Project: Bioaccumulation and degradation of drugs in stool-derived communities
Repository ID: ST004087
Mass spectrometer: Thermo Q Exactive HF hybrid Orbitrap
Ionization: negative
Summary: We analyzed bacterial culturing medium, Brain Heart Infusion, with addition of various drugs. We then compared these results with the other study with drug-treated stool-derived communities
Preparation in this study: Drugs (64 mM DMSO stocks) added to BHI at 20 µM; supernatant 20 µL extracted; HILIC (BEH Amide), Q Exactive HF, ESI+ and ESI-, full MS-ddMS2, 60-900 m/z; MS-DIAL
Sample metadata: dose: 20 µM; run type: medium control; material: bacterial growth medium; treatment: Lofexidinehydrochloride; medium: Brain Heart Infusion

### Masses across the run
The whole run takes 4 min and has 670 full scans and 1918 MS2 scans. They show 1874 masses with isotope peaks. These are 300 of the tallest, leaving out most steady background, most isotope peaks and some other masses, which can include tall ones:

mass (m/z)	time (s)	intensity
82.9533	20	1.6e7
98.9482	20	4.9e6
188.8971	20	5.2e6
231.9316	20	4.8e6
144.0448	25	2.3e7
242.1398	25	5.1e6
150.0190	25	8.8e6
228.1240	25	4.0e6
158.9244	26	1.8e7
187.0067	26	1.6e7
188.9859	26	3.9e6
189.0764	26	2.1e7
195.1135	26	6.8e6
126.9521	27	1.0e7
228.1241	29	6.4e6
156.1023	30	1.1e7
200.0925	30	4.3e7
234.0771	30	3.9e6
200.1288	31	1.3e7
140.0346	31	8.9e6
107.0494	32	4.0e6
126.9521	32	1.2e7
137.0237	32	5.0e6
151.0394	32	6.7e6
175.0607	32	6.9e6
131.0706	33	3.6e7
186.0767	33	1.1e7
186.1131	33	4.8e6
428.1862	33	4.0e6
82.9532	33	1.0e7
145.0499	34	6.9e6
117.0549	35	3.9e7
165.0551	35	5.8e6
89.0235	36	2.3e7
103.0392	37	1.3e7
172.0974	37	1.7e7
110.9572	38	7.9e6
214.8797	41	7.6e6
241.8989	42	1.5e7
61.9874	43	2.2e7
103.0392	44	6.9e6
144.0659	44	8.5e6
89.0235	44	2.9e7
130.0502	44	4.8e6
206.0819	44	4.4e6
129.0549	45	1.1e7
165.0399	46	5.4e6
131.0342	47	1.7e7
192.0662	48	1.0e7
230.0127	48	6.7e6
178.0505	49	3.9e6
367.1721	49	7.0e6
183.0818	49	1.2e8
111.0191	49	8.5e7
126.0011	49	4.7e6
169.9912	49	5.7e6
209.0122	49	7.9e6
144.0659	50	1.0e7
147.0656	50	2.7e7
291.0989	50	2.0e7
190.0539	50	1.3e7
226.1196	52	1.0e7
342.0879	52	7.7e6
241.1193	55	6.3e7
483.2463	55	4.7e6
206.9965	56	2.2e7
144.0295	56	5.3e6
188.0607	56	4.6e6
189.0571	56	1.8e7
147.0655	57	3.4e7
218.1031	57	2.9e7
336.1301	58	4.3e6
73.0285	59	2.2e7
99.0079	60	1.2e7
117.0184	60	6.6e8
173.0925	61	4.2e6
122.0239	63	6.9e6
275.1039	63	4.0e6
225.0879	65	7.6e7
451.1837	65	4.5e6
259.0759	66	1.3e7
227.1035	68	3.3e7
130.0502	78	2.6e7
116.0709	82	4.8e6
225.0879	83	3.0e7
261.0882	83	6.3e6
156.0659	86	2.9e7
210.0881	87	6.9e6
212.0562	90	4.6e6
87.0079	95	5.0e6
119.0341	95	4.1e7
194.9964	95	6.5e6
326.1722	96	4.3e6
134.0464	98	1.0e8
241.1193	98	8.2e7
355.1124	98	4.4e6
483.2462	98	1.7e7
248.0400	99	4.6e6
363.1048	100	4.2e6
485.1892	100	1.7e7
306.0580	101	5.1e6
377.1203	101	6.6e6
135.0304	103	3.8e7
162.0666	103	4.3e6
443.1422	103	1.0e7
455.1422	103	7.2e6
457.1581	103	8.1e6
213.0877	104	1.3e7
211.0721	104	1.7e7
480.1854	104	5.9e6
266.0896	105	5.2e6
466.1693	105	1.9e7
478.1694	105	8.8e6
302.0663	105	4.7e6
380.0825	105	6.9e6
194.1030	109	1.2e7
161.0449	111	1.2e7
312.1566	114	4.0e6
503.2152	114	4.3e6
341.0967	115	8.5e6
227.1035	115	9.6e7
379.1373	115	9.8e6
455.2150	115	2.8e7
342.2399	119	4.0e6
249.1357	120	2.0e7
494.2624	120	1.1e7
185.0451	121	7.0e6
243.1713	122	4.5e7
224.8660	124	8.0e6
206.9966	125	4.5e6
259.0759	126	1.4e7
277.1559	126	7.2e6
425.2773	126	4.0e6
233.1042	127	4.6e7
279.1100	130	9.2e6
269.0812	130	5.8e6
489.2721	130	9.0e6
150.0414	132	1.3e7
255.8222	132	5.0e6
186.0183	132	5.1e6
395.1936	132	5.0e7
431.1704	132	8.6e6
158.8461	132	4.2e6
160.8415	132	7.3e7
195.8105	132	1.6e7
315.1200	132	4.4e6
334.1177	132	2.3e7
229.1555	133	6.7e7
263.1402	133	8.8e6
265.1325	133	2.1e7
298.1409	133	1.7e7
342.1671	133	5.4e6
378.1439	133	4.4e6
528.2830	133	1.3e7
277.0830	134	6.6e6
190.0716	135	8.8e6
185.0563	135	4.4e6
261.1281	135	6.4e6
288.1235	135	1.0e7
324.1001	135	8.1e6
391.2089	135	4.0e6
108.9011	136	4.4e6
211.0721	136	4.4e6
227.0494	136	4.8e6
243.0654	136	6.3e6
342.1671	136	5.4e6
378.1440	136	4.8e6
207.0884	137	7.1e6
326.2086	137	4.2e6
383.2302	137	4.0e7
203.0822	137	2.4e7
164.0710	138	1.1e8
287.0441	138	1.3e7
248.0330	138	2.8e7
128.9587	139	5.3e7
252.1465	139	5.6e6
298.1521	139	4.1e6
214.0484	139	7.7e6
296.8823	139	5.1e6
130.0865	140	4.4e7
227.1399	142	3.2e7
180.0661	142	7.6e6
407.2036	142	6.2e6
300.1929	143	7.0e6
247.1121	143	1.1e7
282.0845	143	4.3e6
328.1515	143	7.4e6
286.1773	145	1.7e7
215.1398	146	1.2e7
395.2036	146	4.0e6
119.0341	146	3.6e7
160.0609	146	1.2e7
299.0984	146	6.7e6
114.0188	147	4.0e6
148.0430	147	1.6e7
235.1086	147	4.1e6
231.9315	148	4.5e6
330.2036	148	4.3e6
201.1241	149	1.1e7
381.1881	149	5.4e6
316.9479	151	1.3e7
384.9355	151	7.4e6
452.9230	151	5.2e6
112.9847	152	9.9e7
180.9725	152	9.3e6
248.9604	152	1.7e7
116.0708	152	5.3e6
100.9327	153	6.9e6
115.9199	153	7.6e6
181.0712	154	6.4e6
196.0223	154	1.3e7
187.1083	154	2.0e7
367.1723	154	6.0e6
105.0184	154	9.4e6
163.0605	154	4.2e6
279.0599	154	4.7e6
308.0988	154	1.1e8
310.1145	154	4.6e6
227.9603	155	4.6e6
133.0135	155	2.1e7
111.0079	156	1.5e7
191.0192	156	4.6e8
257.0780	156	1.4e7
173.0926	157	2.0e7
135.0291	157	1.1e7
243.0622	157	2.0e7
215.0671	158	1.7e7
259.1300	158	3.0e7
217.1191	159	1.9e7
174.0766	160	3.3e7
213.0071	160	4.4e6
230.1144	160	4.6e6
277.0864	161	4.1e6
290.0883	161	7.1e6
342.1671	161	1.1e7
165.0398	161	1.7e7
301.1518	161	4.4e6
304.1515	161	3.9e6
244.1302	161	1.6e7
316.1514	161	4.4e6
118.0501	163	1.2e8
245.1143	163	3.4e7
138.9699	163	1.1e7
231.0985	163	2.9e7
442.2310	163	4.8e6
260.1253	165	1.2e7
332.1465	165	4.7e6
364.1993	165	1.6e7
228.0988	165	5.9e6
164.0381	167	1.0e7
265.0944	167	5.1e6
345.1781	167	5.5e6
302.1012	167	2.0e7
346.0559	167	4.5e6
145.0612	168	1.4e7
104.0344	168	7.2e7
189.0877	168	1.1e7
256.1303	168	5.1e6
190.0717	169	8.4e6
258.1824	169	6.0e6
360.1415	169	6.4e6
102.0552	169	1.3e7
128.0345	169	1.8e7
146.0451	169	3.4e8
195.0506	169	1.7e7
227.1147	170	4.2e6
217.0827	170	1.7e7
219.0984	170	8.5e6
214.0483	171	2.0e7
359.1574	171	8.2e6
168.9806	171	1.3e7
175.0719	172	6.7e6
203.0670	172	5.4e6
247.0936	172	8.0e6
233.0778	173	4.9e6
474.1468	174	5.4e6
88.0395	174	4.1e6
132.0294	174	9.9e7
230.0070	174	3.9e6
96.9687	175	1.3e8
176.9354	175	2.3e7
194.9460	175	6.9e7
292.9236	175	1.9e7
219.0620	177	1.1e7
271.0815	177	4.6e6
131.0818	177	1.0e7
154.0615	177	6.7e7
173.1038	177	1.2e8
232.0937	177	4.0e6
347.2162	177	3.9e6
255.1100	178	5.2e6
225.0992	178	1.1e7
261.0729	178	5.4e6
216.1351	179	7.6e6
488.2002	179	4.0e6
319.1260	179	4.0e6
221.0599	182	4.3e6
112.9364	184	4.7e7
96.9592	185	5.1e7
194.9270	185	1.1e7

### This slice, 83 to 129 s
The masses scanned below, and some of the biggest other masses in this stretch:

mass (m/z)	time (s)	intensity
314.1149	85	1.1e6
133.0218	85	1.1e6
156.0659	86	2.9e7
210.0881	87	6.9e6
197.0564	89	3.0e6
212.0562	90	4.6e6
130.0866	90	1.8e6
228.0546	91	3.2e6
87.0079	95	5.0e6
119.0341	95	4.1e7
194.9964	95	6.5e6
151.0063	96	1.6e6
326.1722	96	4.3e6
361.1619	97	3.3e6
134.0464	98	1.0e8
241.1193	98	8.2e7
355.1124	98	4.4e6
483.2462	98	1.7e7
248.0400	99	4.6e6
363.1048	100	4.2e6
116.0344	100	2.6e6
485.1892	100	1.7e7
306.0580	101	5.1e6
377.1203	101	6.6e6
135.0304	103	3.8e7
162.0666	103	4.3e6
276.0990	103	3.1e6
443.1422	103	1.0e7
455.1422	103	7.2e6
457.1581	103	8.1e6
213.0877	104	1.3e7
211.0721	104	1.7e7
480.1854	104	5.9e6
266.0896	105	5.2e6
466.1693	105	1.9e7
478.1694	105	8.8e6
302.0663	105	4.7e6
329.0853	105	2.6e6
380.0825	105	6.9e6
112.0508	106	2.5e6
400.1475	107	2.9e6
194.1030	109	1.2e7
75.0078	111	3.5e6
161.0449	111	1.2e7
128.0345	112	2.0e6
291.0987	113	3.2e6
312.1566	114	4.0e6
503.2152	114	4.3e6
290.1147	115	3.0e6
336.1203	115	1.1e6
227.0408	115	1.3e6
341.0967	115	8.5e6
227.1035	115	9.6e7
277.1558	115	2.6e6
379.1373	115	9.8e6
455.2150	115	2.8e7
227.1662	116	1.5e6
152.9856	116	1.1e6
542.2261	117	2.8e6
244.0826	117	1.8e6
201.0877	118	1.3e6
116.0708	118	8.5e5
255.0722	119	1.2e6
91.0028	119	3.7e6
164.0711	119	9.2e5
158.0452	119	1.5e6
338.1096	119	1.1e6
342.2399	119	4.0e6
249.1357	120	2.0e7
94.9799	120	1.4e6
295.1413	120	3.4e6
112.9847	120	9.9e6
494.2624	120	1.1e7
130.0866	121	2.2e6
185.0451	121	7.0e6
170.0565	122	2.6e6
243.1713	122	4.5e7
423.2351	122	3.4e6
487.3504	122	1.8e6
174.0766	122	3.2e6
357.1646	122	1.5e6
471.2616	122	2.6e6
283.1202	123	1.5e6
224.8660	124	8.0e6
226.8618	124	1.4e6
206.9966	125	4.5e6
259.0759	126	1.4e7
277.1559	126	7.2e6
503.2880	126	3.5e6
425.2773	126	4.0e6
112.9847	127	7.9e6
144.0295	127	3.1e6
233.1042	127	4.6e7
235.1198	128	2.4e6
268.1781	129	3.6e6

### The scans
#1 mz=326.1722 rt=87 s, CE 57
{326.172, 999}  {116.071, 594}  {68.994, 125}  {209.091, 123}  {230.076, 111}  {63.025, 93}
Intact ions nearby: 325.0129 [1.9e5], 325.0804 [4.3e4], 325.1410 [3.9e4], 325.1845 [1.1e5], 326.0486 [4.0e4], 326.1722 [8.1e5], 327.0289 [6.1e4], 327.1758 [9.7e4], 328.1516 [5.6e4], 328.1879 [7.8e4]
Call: Ion formula C15H24N3O5-; adduct and structure open. A better scan would help confirm this.
Fragment ions: 326.172 = C15H24N3O5- precursor; 230.076 = C8H12N3O5- (loss of C7H12); 209.091 = C10H13N2O3- (loss of C5H11NO2); 116.071 = C5H10NO2-; 63.025 = C5H3-

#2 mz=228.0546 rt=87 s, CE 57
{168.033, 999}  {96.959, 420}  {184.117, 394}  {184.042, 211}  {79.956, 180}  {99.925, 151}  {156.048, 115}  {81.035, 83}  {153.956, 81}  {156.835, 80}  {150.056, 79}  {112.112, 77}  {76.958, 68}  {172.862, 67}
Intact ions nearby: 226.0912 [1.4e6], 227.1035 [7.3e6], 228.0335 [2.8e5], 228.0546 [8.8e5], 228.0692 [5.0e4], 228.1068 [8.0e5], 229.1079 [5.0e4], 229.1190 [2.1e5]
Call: C6H14NO6S-; most likely C4H11NO4S as [M+CH3COO]-. No structure assigned. Likely class: Organic sulfuric acids and derivatives. The spectrum may be mixed.
Fragment ions: 168.033 = C4H10NO4S- (loss of C2H4O2); 96.959 = HO4S- (loss of C6H13NO2); 81.035 = C5H5O-
Candidates for C4H11NO4S [M+CH3COO]-, with the chance of each: [2-(dimethylamino)ethoxy]sulfonic acid, CN(C)CCOS(=O)(=O)O: 10%; (2-amino-2-methylpropyl) hydrogen sulfate, CC(C)(N)COS(=O)(=O)O: 4%; 2-(ethylamino)ethyl hydrogen sulfate, CCNCCOS(=O)(=O)O: 3%; none of these: 83%

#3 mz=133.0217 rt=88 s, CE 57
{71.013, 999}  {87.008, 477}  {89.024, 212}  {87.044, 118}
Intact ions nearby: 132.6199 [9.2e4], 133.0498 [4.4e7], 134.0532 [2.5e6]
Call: No confident formula. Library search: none. The spectrum may be mixed.

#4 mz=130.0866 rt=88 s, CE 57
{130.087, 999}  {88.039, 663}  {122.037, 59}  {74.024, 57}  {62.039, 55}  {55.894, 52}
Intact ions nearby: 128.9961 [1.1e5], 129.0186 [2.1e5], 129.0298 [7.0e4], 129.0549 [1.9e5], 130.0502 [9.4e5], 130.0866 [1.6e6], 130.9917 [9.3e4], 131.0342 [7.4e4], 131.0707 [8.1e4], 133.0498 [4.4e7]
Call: C6H12NO2-; most likely C6H13NO2 as [M-H]-. No structure assigned.
Fragment ions: 130.087 = C6H12NO2- precursor; 88.039 = C3H6NO2- (loss of C3H6); 74.024 = C2H4NO2- (loss of C4H8)

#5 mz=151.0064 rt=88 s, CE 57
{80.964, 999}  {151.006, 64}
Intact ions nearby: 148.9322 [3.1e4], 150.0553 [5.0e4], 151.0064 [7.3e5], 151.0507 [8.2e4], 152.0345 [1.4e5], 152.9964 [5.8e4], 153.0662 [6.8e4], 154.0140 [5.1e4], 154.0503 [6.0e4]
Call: [M-H]- of C4H8O4S; best candidate, uncertain: 3-oxobutane-1-sulfonic acid, CC(=O)CCS(=O)(=O)O. Likely class: Organic sulfonic acids and derivatives.
Fragment ions: 151.006 = C4H7O4S- precursor; 80.964 = HO3S- (loss of C4H6O)
Candidates for C4H8O4S [M-H]-, with the chance of each: 3-oxobutane-1-sulfonic acid, CC(=O)CCS(=O)(=O)O: 68%; none of these: 32%

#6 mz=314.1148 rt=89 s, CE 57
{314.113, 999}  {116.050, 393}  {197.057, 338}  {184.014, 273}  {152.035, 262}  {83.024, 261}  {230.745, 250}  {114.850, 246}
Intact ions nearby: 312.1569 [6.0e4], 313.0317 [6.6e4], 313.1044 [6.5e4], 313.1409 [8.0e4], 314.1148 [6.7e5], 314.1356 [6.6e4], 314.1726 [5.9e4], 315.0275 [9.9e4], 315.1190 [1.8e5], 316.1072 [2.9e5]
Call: [M-H]- of C16H17N3O4; a weak lead is PyroGlu-Trp, O=C1CCC(C(=O)NC(Cc2c[nH]c3ccccc23)C(=O)O)N1 or something close to it. A better scan would help confirm this.
Fragment ions: 314.113 = C16H16N3O4- precursor; 197.057 = C8H9N2O4- (loss of C8H7N); 152.035 = C7H6NO3- (loss of C9H10N2O); 116.050 = C8H6N- (loss of C8H10N2O4); 83.024 = C3H3N2O-

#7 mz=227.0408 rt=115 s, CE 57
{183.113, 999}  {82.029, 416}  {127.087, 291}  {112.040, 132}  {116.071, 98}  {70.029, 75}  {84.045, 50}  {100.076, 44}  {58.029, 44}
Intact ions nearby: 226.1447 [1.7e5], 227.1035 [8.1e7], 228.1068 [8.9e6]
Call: Ion formula probably C7H7N4O5-. Another ion of the same compound would help confirm this. The spectrum may be mixed.

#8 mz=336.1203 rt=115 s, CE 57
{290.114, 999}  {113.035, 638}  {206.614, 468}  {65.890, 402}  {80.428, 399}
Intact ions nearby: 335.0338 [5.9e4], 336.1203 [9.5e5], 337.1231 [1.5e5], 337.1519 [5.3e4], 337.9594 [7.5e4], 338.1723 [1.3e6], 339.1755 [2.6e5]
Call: Ion formula probably C15H18N3O6-.
Fragment ions: 290.114 = C14H16N3O4- (loss of CH2O2); 113.035 = C4H5N2O2-

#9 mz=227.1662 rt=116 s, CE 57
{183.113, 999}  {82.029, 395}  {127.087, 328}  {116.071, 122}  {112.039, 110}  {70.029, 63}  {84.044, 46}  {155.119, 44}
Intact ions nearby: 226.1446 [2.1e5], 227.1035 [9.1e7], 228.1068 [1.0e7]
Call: No confident formula. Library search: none. The spectrum may be mixed.

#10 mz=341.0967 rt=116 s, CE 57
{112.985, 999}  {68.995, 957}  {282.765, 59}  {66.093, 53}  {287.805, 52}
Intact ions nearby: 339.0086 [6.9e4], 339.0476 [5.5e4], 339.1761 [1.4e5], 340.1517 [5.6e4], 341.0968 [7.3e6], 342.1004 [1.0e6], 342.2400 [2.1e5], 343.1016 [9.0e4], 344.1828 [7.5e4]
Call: [M+CF3COO]- of C10H16N2O4; a weak lead is Pyroglutamylvaline, CC(C)C(NC(=O)C1CCC(=O)N1)C(=O)O or something close to it. Another ion of the same compound would help confirm this.
Fragment ions: 112.985 = C2F3O2-; 68.995 = CF3-

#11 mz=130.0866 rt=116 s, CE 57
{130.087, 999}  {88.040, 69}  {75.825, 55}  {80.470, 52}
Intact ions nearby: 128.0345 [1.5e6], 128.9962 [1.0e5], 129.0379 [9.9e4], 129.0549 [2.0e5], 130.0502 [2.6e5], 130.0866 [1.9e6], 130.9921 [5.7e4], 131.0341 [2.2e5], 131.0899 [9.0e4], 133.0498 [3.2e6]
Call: Ion formula C6H12NO2-; adduct and structure open. A better scan would help confirm this.

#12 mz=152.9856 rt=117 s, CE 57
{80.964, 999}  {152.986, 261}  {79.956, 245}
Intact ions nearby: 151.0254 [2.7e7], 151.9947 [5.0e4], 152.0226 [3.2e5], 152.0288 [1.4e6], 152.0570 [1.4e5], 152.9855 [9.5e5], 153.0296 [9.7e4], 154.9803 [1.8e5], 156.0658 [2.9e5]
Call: [M-H]- of C3H6O5S; best candidate, uncertain: 3-Sulfopropanoic acid, O=C(O)CCS(=O)(=O)O. Likely class: Organic sulfonic acids and derivatives.
Fragment ions: 152.986 = C3H5O5S- precursor; 80.964 = HO3S- (loss of C3H4O2)
Candidates for C3H6O5S [M-H]-, with the chance of each: 3-Sulfopropanoic acid, O=C(O)CCS(=O)(=O)O: 58%; 3-hydroxy-2-oxopropane-1-sulfonic acid, O=C(CO)CS(=O)(=O)O: 5%; none of these: 37%

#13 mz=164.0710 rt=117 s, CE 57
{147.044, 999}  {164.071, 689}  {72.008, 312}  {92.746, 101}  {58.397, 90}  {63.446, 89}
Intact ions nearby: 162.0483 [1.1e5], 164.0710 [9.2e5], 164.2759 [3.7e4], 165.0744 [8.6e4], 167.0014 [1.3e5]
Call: C9H11NO2, seen as [M-H]-; assigned to Phenylalanine, NC(Cc1ccccc1)C(=O)O.
Fragment ions: 164.071 = C9H10NO2- precursor; 147.044 = C9H7O2- (loss of NH3); 72.008 = C2H2NO2- (loss of C7H8)
Candidates for C9H11NO2 [M-H]-, with the chance of each: Phenylalanine, NC(Cc1ccccc1)C(=O)O: 97%; none of these: 3%

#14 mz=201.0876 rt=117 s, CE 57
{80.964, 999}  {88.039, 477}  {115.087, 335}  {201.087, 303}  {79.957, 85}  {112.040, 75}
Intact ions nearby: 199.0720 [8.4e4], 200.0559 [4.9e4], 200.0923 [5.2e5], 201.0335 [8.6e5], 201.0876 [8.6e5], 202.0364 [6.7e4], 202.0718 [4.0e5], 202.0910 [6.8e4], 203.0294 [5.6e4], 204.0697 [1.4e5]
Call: Ion formula C8H13N2O4-; adduct and structure open. The spectrum may be mixed.

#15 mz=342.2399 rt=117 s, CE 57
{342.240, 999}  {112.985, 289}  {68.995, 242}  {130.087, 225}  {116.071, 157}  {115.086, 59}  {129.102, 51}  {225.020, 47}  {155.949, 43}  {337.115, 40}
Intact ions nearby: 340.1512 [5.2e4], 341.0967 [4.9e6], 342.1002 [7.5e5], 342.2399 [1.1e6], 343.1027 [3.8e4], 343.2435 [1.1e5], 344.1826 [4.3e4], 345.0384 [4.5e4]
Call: C17H32N3O4-; most likely C17H33N3O4 as [M-H]-. No structure assigned.

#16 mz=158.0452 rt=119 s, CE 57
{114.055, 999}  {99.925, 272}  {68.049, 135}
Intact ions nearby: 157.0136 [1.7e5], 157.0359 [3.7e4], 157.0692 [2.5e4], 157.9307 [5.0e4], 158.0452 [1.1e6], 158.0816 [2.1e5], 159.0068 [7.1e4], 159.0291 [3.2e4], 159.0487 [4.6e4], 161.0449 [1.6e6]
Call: C6H8NO4-; most likely C6H9NO4 as [M-H]-. No structure assigned.
Fragment ions: 114.055 = C5H8NO2- (loss of CO2); 68.049 = C4H6N- (loss of C2H2O4)

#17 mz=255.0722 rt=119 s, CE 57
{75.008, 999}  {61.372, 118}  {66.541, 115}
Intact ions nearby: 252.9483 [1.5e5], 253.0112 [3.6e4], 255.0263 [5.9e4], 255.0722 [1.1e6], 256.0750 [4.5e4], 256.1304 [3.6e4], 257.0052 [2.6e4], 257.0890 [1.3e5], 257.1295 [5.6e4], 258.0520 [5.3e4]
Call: Ion formula C8H15O9-; adduct and structure open. A better scan would help confirm this.
Fragment ions: 75.008 = C2H3O3- (loss of C6H12O6)
Candidates, with the chance of each: Gluconic acid, O=C(O)C(O)C(O)C(O)C(O)CO as [M+CH3COO]-: 29%; 2,3,4,5,6,7,8-heptahydroxyoctanoic acid, O=C(O)C(O)C(O)C(O)C(O)C(O)C(O)CO as [M-H]-: 7%; none of these: 64%

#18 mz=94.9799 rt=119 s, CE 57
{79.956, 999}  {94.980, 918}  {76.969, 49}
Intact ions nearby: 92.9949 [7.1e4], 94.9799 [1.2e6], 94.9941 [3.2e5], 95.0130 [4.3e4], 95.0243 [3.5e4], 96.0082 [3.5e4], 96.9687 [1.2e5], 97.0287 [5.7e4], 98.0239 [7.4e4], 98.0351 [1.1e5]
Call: [M-H]- of CH4O3S, probably Methanesulfonic acid, CS(=O)(=O)O. A better scan would help confirm this.
Fragment ions: 94.980 = CH3O3S- precursor; 76.969 = CHO2S- (loss of H2O)
Candidates for CH4O3S [M-H]-, with the chance of each: Methanesulfonic acid, CS(=O)(=O)O: 76%; none of these: 24%

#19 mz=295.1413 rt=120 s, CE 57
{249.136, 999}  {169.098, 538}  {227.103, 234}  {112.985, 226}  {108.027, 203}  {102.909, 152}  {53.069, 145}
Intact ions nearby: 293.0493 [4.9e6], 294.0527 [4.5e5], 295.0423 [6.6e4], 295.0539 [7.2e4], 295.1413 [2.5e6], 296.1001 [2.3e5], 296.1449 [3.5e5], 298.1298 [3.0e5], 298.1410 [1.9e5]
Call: Ion formula probably C13H19N4O4-.
Fragment ions: 249.136 = C12H17N4O2- (loss of CH2O2); 227.103 = C10H15N2O4- (loss of C3H4N2); 169.098 = C8H13N2O2- (loss of C5H6N2O2)

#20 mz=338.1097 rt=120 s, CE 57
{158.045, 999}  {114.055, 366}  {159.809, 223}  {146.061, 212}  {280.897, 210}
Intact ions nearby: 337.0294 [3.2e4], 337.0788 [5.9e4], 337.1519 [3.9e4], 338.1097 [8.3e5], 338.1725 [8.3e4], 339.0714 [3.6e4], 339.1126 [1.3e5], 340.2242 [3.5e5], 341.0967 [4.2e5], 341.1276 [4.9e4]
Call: Ion formula probably C12H20NO10-. A better scan would help confirm this.
Fragment ions: 158.045 = C6H8NO4- (loss of C6H12O6); 146.061 = C9H8NO-; 114.055 = C5H8NO2-

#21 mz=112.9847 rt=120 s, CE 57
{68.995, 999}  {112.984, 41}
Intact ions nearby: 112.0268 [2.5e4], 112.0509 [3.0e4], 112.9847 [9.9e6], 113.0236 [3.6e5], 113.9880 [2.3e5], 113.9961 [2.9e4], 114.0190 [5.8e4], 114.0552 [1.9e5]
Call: [M-H]- of C2HF3O2; best candidate, uncertain: Trifluoroacetic acid, O=C(O)C(F)(F)F.
Fragment ions: 112.984 = C2F3O2- precursor; 68.995 = CF3- (loss of CO2)
Candidates for C2HF3O2 [M-H]-, with the chance of each: Trifluoroacetic acid, O=C(O)C(F)(F)F: 60%; none of these: 40%

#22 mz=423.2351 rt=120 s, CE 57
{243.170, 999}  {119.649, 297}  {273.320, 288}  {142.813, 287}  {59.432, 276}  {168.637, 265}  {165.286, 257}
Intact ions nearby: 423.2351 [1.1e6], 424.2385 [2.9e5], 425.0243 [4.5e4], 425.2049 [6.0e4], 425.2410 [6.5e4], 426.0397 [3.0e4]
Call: Ion formula probably C18H35N2O9-. Another ion of the same compound would help confirm this. Some main peaks are unassigned, so the spectrum may be mixed.

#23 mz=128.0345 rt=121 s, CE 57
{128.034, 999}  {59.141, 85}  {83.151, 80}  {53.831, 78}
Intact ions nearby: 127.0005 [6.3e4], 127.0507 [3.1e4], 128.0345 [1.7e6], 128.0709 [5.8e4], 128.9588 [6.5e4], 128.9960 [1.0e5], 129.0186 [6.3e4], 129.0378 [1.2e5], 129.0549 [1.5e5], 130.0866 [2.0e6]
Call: Ion formula C5H6NO3-; adduct and structure open. A better scan would help confirm this.

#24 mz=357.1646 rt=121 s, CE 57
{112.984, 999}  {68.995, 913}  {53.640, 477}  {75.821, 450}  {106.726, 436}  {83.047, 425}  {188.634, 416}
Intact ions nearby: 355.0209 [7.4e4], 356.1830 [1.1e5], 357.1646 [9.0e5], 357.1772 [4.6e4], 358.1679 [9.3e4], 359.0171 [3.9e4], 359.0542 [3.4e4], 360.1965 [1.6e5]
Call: Ion formula C14H24F3N2O5-; adduct and structure open. Another ion of the same compound would help confirm this.

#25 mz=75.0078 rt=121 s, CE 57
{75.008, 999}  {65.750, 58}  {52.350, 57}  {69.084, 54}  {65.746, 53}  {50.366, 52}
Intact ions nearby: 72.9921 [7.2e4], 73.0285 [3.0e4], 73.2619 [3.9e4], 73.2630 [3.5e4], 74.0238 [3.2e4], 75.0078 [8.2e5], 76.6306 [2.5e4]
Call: Ion formula probably C2H3O3-. A better scan would help confirm this.

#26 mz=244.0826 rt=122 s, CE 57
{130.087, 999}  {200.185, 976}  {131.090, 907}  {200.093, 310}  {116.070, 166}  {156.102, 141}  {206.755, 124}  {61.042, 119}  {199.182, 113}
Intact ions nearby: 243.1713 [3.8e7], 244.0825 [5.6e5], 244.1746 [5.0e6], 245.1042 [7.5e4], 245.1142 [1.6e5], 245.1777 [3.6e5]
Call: Ion formula probably C10H14NO6-. The spectrum may be mixed.

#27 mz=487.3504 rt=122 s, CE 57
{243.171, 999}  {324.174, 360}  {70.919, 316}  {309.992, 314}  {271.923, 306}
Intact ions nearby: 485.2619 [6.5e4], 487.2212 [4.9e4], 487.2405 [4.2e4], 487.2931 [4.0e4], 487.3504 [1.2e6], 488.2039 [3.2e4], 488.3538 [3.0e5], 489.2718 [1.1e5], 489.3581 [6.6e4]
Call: Ion formula C24H47N4O6-; adduct and structure open. Another ion of the same compound would help confirm this. Some main peaks are unassigned, so the spectrum may be mixed.

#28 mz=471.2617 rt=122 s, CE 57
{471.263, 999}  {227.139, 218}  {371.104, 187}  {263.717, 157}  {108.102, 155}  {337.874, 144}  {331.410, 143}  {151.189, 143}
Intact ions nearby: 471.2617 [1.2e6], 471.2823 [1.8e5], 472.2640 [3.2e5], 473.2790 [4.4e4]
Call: Ion formula probably C25H35N4O5-. Another ion of the same compound would help confirm this.

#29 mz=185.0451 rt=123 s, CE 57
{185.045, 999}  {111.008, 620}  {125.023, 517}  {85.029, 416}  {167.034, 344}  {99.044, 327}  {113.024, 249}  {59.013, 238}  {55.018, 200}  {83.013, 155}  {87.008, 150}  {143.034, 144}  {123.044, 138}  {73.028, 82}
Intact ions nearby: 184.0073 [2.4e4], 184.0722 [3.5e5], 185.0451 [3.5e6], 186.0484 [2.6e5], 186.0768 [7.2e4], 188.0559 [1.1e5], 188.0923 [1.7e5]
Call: Ion formula probably C8H9O5-. This spectrum alone may not be enough to confirm it.
Fragment ions: 185.045 = C8H9O5- precursor; 167.034 = C8H7O4- (loss of H2O); 143.034 = C6H7O4- (loss of C2H2O); 125.023 = C6H5O3- (loss of C2H4O2); 123.044 = C7H7O2- (loss of CH2O3); 113.024 = C5H5O3- (loss of C3H4O2); 111.008 = C5H3O3- (loss of C3H6O2); 99.044 = C5H7O2- (loss of C3H2O3); 87.008 = C3H3O3- (loss of C5H6O2); 85.029 = C4H5O2- (loss of C4H4O3); 83.013 = C4H3O2- (loss of C4H6O3); 73.028 = C3H5O2- (loss of C5H4O3); 59.013 = C2H3O2- (loss of C6H6O3); 55.018 = C3H3O- (loss of C5H6O4)

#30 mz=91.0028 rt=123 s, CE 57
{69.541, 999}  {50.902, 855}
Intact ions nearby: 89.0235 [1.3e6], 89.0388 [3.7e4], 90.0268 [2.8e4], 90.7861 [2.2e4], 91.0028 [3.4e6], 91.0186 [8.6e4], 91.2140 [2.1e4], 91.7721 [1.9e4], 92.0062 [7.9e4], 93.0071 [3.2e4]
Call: Likely inorganic or metal-containing ion. A better scan would help confirm this.

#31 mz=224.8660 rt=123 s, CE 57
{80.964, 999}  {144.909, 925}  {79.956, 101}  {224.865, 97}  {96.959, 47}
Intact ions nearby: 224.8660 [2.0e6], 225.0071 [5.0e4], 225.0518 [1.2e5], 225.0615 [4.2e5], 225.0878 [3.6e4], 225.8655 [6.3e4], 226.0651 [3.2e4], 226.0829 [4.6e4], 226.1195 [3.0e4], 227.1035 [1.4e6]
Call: Likely inorganic or metal-containing ion.

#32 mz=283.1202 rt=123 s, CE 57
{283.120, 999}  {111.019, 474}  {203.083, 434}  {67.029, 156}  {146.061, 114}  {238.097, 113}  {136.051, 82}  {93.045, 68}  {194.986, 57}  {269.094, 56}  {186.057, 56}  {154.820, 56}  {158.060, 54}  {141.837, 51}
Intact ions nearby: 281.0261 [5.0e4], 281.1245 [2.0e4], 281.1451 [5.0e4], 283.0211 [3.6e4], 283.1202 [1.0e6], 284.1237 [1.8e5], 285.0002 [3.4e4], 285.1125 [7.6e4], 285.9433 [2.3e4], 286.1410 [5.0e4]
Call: [M-H]- of C15H16N4O2; probably CYCLO(-HIS-PHE), O=C1NC(Cc2cnc[nH]2)C(=O)NC1Cc1ccccc1 or a near isomer. Likely class: Carboxylic acids and derivatives.
Fragment ions: 283.120 = C15H15N4O2- precursor; 238.097 = C14H12N3O- (loss of CH3NO); 203.083 = C11H11N2O2- (loss of C4H4N2); 186.057 = C11H8NO2- (loss of C4H7N3); 158.060 = C10H8NO- (loss of C5H7N3O); 146.061 = C9H8NO- (loss of C6H7N3O); 136.051 = C6H6N3O- (loss of C9H9NO); 111.019 = C4H3N2O2- (loss of C11H12N2); 93.045 = C5H5N2- (loss of C10H10N2O2); 67.029 = C3H3N2-

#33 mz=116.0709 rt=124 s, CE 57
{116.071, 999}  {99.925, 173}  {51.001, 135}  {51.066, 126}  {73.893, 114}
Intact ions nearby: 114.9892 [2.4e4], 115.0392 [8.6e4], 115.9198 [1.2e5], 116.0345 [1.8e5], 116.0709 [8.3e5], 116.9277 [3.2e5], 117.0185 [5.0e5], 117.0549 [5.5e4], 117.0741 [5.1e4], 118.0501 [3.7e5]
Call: Ion formula probably C5H10NO2-. Possibly formed in the source.

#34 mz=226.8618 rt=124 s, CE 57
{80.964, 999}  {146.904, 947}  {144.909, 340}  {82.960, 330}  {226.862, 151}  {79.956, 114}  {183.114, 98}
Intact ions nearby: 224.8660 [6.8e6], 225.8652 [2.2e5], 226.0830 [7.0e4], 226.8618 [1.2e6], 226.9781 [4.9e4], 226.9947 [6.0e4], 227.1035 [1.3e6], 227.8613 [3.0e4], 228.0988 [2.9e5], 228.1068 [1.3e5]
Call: Likely inorganic or metal-containing ion. The spectrum may be mixed.

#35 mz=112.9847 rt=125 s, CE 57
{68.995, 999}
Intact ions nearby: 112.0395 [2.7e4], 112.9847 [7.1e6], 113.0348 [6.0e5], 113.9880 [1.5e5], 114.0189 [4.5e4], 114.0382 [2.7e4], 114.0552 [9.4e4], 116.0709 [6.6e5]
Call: [M-H]- of C2HF3O2, probably Trifluoroacetic acid, O=C(O)C(F)(F)F. Likely class: Carboxylic acids and derivatives. A better scan would help confirm this.
Fragment ions: 68.995 = CF3- (loss of CO2)
Candidates for C2HF3O2 [M-H]-, with the chance of each: Trifluoroacetic acid, O=C(O)C(F)(F)F: 77%; none of these: 23%

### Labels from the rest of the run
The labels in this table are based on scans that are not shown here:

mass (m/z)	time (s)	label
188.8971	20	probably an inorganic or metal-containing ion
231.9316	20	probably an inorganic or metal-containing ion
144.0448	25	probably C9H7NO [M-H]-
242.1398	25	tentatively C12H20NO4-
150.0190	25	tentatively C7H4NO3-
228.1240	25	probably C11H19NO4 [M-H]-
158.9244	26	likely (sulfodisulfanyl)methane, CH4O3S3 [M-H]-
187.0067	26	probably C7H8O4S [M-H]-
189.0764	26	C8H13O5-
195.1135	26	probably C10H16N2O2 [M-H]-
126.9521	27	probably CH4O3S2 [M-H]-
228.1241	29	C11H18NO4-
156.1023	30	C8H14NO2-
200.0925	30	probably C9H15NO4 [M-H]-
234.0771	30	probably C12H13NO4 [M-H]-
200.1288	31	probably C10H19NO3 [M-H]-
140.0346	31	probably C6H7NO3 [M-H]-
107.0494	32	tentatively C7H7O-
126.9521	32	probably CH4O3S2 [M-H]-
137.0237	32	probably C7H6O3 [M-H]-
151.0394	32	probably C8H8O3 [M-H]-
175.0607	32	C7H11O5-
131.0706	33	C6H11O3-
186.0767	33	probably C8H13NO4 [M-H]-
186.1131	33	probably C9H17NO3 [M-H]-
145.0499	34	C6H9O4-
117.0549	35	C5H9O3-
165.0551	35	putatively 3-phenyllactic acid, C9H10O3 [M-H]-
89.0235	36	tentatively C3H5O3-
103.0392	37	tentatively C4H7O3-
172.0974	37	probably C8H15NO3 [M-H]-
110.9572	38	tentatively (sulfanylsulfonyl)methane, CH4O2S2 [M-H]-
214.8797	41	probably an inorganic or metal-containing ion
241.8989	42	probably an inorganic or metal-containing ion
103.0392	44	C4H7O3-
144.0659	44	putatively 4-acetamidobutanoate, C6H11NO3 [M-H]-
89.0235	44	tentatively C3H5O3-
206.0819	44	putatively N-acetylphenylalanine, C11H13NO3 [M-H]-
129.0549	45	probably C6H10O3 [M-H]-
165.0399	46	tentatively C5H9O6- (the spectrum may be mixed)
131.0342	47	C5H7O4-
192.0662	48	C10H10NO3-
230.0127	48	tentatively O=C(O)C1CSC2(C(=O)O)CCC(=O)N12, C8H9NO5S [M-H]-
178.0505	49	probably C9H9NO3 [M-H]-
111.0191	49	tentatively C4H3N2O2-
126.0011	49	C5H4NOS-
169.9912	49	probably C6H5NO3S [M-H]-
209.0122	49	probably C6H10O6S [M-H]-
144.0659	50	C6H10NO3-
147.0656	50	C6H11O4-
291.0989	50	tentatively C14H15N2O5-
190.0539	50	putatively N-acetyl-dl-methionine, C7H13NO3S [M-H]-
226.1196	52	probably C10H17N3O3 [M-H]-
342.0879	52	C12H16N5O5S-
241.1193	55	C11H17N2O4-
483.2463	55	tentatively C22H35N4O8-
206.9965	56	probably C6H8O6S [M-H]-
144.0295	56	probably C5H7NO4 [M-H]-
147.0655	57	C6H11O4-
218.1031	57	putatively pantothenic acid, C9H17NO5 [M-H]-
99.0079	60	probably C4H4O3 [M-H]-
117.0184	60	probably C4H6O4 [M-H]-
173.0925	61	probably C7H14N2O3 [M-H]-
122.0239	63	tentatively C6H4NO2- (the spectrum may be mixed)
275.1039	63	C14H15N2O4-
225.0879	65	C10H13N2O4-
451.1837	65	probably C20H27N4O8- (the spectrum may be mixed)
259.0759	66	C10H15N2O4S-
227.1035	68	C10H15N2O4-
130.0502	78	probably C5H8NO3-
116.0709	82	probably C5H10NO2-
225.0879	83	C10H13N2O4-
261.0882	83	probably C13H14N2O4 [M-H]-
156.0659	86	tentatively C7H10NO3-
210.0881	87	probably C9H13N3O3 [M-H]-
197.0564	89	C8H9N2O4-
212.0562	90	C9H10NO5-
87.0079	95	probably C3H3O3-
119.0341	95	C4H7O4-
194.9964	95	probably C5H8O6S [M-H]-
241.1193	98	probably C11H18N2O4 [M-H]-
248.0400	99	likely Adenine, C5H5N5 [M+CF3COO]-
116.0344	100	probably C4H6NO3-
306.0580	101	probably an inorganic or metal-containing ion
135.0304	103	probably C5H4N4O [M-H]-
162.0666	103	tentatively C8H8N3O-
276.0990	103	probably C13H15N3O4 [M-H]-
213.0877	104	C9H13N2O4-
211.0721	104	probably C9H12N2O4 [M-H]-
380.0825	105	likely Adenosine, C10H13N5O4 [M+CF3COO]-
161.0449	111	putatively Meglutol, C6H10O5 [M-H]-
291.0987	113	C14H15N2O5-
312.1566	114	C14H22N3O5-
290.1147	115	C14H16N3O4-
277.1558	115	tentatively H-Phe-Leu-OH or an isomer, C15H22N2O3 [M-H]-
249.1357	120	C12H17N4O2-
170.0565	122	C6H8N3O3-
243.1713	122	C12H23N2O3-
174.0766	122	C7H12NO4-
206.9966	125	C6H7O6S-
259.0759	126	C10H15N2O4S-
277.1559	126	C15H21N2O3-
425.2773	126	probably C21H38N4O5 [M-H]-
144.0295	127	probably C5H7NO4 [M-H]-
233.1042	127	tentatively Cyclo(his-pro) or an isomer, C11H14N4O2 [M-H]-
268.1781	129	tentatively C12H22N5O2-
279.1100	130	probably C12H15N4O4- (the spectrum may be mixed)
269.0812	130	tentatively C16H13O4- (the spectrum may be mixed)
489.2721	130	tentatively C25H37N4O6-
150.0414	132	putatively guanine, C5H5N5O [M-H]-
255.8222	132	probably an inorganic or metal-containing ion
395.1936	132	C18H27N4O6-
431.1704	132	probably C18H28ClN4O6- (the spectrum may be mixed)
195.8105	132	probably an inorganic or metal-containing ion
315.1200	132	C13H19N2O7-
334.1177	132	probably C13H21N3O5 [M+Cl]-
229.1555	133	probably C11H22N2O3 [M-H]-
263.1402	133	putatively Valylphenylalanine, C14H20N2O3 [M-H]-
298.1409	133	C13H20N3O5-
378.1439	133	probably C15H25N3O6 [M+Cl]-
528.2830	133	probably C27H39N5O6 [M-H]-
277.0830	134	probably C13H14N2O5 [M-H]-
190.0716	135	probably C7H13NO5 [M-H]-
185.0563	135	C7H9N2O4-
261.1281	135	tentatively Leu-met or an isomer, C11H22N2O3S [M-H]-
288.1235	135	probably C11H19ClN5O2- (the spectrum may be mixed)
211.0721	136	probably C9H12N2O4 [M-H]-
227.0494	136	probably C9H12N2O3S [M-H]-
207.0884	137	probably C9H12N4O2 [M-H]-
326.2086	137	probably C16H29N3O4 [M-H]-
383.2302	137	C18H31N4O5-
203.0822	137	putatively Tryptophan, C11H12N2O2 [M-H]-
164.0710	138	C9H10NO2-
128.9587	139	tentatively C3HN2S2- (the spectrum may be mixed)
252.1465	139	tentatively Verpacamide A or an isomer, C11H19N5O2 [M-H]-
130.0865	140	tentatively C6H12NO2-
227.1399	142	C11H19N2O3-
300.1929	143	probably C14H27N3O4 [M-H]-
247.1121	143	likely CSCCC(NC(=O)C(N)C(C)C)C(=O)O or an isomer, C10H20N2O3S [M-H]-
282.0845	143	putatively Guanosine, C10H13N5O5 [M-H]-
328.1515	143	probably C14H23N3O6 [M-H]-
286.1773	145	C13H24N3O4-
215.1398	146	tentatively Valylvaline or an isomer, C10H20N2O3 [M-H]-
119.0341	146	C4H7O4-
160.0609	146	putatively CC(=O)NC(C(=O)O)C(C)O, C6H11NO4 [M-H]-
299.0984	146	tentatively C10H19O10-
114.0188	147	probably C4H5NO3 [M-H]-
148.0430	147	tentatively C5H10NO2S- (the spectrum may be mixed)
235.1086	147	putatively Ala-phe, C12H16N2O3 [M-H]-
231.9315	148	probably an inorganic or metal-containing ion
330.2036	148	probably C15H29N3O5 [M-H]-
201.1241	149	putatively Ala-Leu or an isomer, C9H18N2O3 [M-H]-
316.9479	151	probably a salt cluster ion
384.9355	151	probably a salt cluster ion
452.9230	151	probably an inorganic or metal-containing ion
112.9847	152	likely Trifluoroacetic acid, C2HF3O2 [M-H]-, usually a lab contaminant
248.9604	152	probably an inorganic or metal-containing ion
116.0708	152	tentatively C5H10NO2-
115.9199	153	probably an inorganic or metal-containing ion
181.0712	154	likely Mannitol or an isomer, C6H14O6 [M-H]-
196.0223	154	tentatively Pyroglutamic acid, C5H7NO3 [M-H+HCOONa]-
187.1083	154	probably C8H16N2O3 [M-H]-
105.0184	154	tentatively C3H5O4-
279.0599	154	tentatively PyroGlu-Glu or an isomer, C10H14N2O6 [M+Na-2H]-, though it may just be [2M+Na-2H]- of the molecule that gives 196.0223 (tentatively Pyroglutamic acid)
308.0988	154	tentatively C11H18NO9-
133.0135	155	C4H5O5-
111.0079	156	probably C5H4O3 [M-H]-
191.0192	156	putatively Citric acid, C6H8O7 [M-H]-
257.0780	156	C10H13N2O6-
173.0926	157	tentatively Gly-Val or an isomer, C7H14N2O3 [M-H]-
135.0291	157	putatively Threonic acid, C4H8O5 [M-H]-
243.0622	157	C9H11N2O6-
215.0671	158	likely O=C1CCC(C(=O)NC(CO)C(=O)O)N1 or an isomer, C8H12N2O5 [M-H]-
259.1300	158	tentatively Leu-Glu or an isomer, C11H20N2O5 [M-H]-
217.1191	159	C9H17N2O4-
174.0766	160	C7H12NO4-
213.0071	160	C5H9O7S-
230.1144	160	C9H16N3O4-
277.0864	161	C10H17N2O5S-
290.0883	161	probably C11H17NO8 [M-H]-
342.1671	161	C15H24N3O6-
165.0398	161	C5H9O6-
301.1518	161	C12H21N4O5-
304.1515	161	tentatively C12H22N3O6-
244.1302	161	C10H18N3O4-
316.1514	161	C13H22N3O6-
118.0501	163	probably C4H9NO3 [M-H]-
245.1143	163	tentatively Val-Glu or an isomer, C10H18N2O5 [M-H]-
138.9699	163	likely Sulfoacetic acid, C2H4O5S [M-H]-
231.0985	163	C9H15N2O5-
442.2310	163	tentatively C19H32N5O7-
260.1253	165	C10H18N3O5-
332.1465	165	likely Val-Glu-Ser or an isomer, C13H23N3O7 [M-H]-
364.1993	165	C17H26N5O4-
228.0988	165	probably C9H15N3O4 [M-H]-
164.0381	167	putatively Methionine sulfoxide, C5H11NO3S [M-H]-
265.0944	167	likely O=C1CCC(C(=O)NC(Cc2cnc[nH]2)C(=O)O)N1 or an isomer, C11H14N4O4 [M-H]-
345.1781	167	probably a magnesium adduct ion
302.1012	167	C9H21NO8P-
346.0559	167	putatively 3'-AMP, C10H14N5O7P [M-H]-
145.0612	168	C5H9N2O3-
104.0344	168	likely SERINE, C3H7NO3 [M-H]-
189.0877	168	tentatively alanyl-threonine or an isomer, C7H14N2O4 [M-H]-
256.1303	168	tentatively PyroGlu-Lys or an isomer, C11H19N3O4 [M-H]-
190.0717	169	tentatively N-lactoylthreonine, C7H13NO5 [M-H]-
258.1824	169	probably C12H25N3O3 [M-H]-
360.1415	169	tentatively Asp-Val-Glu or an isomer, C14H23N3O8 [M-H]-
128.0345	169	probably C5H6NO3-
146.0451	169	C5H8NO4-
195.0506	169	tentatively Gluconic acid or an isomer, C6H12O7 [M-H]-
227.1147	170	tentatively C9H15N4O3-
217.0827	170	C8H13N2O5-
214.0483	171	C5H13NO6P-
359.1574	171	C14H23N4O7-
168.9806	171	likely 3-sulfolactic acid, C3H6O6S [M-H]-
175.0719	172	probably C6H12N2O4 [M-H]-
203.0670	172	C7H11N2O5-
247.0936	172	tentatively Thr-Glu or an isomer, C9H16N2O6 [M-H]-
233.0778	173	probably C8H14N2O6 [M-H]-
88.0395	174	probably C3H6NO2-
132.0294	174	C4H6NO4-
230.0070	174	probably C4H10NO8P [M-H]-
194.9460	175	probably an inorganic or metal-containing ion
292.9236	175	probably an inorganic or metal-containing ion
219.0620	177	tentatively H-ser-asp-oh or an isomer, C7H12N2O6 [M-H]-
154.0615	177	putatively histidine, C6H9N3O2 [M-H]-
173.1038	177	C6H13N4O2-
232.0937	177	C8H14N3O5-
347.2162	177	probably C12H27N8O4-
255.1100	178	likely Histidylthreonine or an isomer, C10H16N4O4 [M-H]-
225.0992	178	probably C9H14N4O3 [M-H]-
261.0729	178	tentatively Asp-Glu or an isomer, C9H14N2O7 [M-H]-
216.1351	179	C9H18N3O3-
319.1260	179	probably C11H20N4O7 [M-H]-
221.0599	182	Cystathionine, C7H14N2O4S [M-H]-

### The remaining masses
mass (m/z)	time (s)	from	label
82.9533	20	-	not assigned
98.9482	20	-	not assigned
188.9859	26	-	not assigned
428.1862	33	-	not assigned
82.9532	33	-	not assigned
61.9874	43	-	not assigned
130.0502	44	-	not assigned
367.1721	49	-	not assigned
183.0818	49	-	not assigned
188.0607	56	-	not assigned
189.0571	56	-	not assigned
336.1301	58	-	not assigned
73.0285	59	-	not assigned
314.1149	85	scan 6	tentatively PyroGlu-Trp or an isomer, C16H17N3O4 [M-H]-
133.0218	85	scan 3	not assigned
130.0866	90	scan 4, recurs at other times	probably C6H13NO2 [M-H]- (perhaps background, or a peak's tail)
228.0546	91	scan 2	probably C4H11NO4S [M+CH3COO]- (the spectrum may be mixed)
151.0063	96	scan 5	tentatively 3-oxobutane-1-sulfonic acid, C4H8O4S [M-H]-
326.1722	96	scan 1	probably C15H24N3O5-
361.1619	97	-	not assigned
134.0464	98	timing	probably [M-H]- of the molecule that gives 248.0400 (likely Adenine)
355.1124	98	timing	probably [M+CF3COO]- of the molecule that gives 241.1193 (C11H18N2O4)
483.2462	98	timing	probably [2M-H]- of the molecule that gives 241.1193 (C11H18N2O4)
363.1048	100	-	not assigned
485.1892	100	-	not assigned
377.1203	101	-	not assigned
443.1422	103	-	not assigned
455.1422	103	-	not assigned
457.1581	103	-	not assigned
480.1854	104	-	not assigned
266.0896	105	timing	probably [M-H]- of the molecule that gives 380.0825 (likely Adenosine)
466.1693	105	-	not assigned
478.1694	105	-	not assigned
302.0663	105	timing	probably [M+Cl]- of the molecule that gives 380.0825 (likely Adenosine)
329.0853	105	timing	probably [M+NO3]- of the molecule that gives 380.0825 (likely Adenosine)
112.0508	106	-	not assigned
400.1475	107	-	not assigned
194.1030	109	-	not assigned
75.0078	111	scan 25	tentatively C2H3O3-
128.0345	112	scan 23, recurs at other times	probably C5H6NO3- (perhaps background, or a peak's tail)
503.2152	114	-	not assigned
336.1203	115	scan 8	tentatively C15H18N3O6-
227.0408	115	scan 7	tentatively C7H7N4O5- (the spectrum may be mixed)
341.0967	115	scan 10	tentatively Pyroglutamylvaline or an isomer, C10H16N2O4 [M+CF3COO]-
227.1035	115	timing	probably [M-H]- of the molecule that gives 341.0967 (tentatively Pyroglutamylvaline or an isomer)
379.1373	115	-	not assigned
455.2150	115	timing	probably [2M-H]- of the molecule that gives 341.0967 (tentatively Pyroglutamylvaline or an isomer)
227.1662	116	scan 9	not assigned
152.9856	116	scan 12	tentatively 3-Sulfopropanoic acid, C3H6O5S [M-H]-
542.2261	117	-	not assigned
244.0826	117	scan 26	tentatively C10H14NO6- (the spectrum may be mixed)
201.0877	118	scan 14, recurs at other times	probably C8H13N2O4- (the spectrum may be mixed) (perhaps background, or a peak's tail)
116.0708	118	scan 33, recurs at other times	tentatively C5H10NO2- (perhaps background, or a peak's tail)
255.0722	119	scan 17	probably C8H15O9-
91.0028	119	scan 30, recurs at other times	probably an inorganic or metal-containing ion (perhaps background, or a peak's tail)
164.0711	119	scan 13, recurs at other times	Phenylalanine, C9H11NO2 [M-H]- (perhaps background, or a peak's tail)
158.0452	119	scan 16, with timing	C6H8NO4-, probably an in-source fragment of the molecule that gives 338.1096 (tentatively C12H20NO10-)
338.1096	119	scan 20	tentatively C12H20NO10-
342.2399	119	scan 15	probably C17H33N3O4 [M-H]-
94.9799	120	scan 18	likely Methanesulfonic acid, CH4O3S [M-H]-, usually a lab contaminant
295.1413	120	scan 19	tentatively C13H19N4O4-
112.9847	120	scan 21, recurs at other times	tentatively Trifluoroacetic acid, C2HF3O2 [M-H]-, usually a lab contaminant (perhaps background, or a peak's tail)
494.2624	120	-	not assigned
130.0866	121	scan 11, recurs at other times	probably C6H12NO2- (perhaps background, or a peak's tail)
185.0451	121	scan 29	tentatively C8H9O5-
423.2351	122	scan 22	tentatively C18H35N2O9- (the spectrum may be mixed)
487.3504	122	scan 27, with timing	probably [2M-H]- of the molecule that gives 243.1713 (C12H24N2O3)
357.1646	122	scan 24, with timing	probably [M+CF3COO]- of the molecule that gives 243.1713 (C12H24N2O3)
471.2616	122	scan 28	tentatively C25H35N4O5-
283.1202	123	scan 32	likely CYCLO(-HIS-PHE) or an isomer, C15H16N4O2 [M-H]-
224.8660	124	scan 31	probably an inorganic or metal-containing ion
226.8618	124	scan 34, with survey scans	probably an isotope peak of 224.8660
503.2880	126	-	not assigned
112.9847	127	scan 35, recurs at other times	likely Trifluoroacetic acid, C2HF3O2 [M-H]-, usually a lab contaminant (perhaps background, or a peak's tail)
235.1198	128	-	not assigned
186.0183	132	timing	probably [M+Cl]- of the molecule that gives 150.0414 (putatively guanine)
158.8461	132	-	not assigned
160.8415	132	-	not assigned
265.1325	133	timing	probably [M+Cl]- of the molecule that gives 229.1555 (C11H22N2O3)
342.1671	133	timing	probably [M-H]- of the molecule that gives 378.1439 (C15H25N3O6)
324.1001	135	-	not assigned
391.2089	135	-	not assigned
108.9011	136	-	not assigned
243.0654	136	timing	probably [M+Cl]- of the molecule that gives 207.0884 (C9H12N4O2)
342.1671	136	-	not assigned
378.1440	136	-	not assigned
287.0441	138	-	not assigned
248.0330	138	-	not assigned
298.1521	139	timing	probably [M+HCOO]- of the molecule that gives 252.1465 (tentatively Verpacamide A or an isomer)
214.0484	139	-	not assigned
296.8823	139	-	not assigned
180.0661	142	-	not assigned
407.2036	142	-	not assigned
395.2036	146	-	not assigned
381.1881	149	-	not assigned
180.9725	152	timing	probably [M-H+HCOONa]- of the molecule that gives 112.9847 (likely Trifluoroacetic acid), usually a lab contaminant
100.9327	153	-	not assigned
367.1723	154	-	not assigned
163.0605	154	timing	probably [M-H-H2O]- of the molecule that gives 181.0712 (likely Mannitol or an isomer)
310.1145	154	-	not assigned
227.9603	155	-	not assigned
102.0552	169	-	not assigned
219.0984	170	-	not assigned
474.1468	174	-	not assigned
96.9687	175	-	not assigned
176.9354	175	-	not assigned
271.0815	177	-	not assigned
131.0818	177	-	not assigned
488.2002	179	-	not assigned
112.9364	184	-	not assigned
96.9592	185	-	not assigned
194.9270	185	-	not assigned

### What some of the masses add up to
- At 98 s, 3 masses probably come from one molecule, C11H18N2O4: 241.1193 [M-H]-, 355.1124 [M+CF3COO]- and 483.2462 [2M-H]-.
- At 99 s, 2 masses probably come from one molecule, likely Adenine (C5H5N5): 248.0400 [M+CF3COO]- and 134.0464 [M-H]-.
- At 105 s, 4 masses probably come from one molecule, likely Adenosine (C10H13N5O4): 380.0825 [M+CF3COO]-, 266.0896 [M-H]-, 302.0663 [M+Cl]- and 329.0853 [M+NO3]-.
- At 115 s, 3 masses probably come from one molecule, tentatively Pyroglutamylvaline or an isomer (C10H16N2O4): 341.0967 [M+CF3COO]-, 227.1035 [M-H]- and 455.2150 [2M-H]-.
- At 122 s, 3 masses probably come from one molecule, C12H24N2O3: 243.1713 [M-H]-, 357.1646 [M+CF3COO]- and 487.3504 [2M-H]-.
- At 132 s, 2 masses probably come from one molecule, putatively guanine (C5H5N5O): 150.0414 [M-H]- and 186.0183 [M+Cl]-.
- At 133 s, 2 masses probably come from one molecule, C11H22N2O3: 229.1555 [M-H]- and 265.1325 [M+Cl]-.
- At 133 s, 2 masses probably come from one molecule, C15H25N3O6: 378.1439 [M+Cl]- and 342.1671 [M-H]-.
- At 137 s, 2 masses probably come from one molecule, C9H12N4O2: 207.0884 [M-H]- and 243.0654 [M+Cl]-.
- At 139 s, 2 masses probably come from one molecule, tentatively Verpacamide A or an isomer (C11H19N5O2): 252.1465 [M-H]- and 298.1521 [M+HCOO]-.
- At 152 s, 2 masses probably come from one molecule, likely Trifluoroacetic acid (C2HF3O2), usually a lab contaminant: 112.9847 [M-H]- and 180.9725 [M-H+HCOONa]-.
- At 154 s, 2 masses probably come from one molecule, likely Mannitol or an isomer (C6H14O6): 181.0712 [M-H]- and 163.0605 [M-H-H2O]-.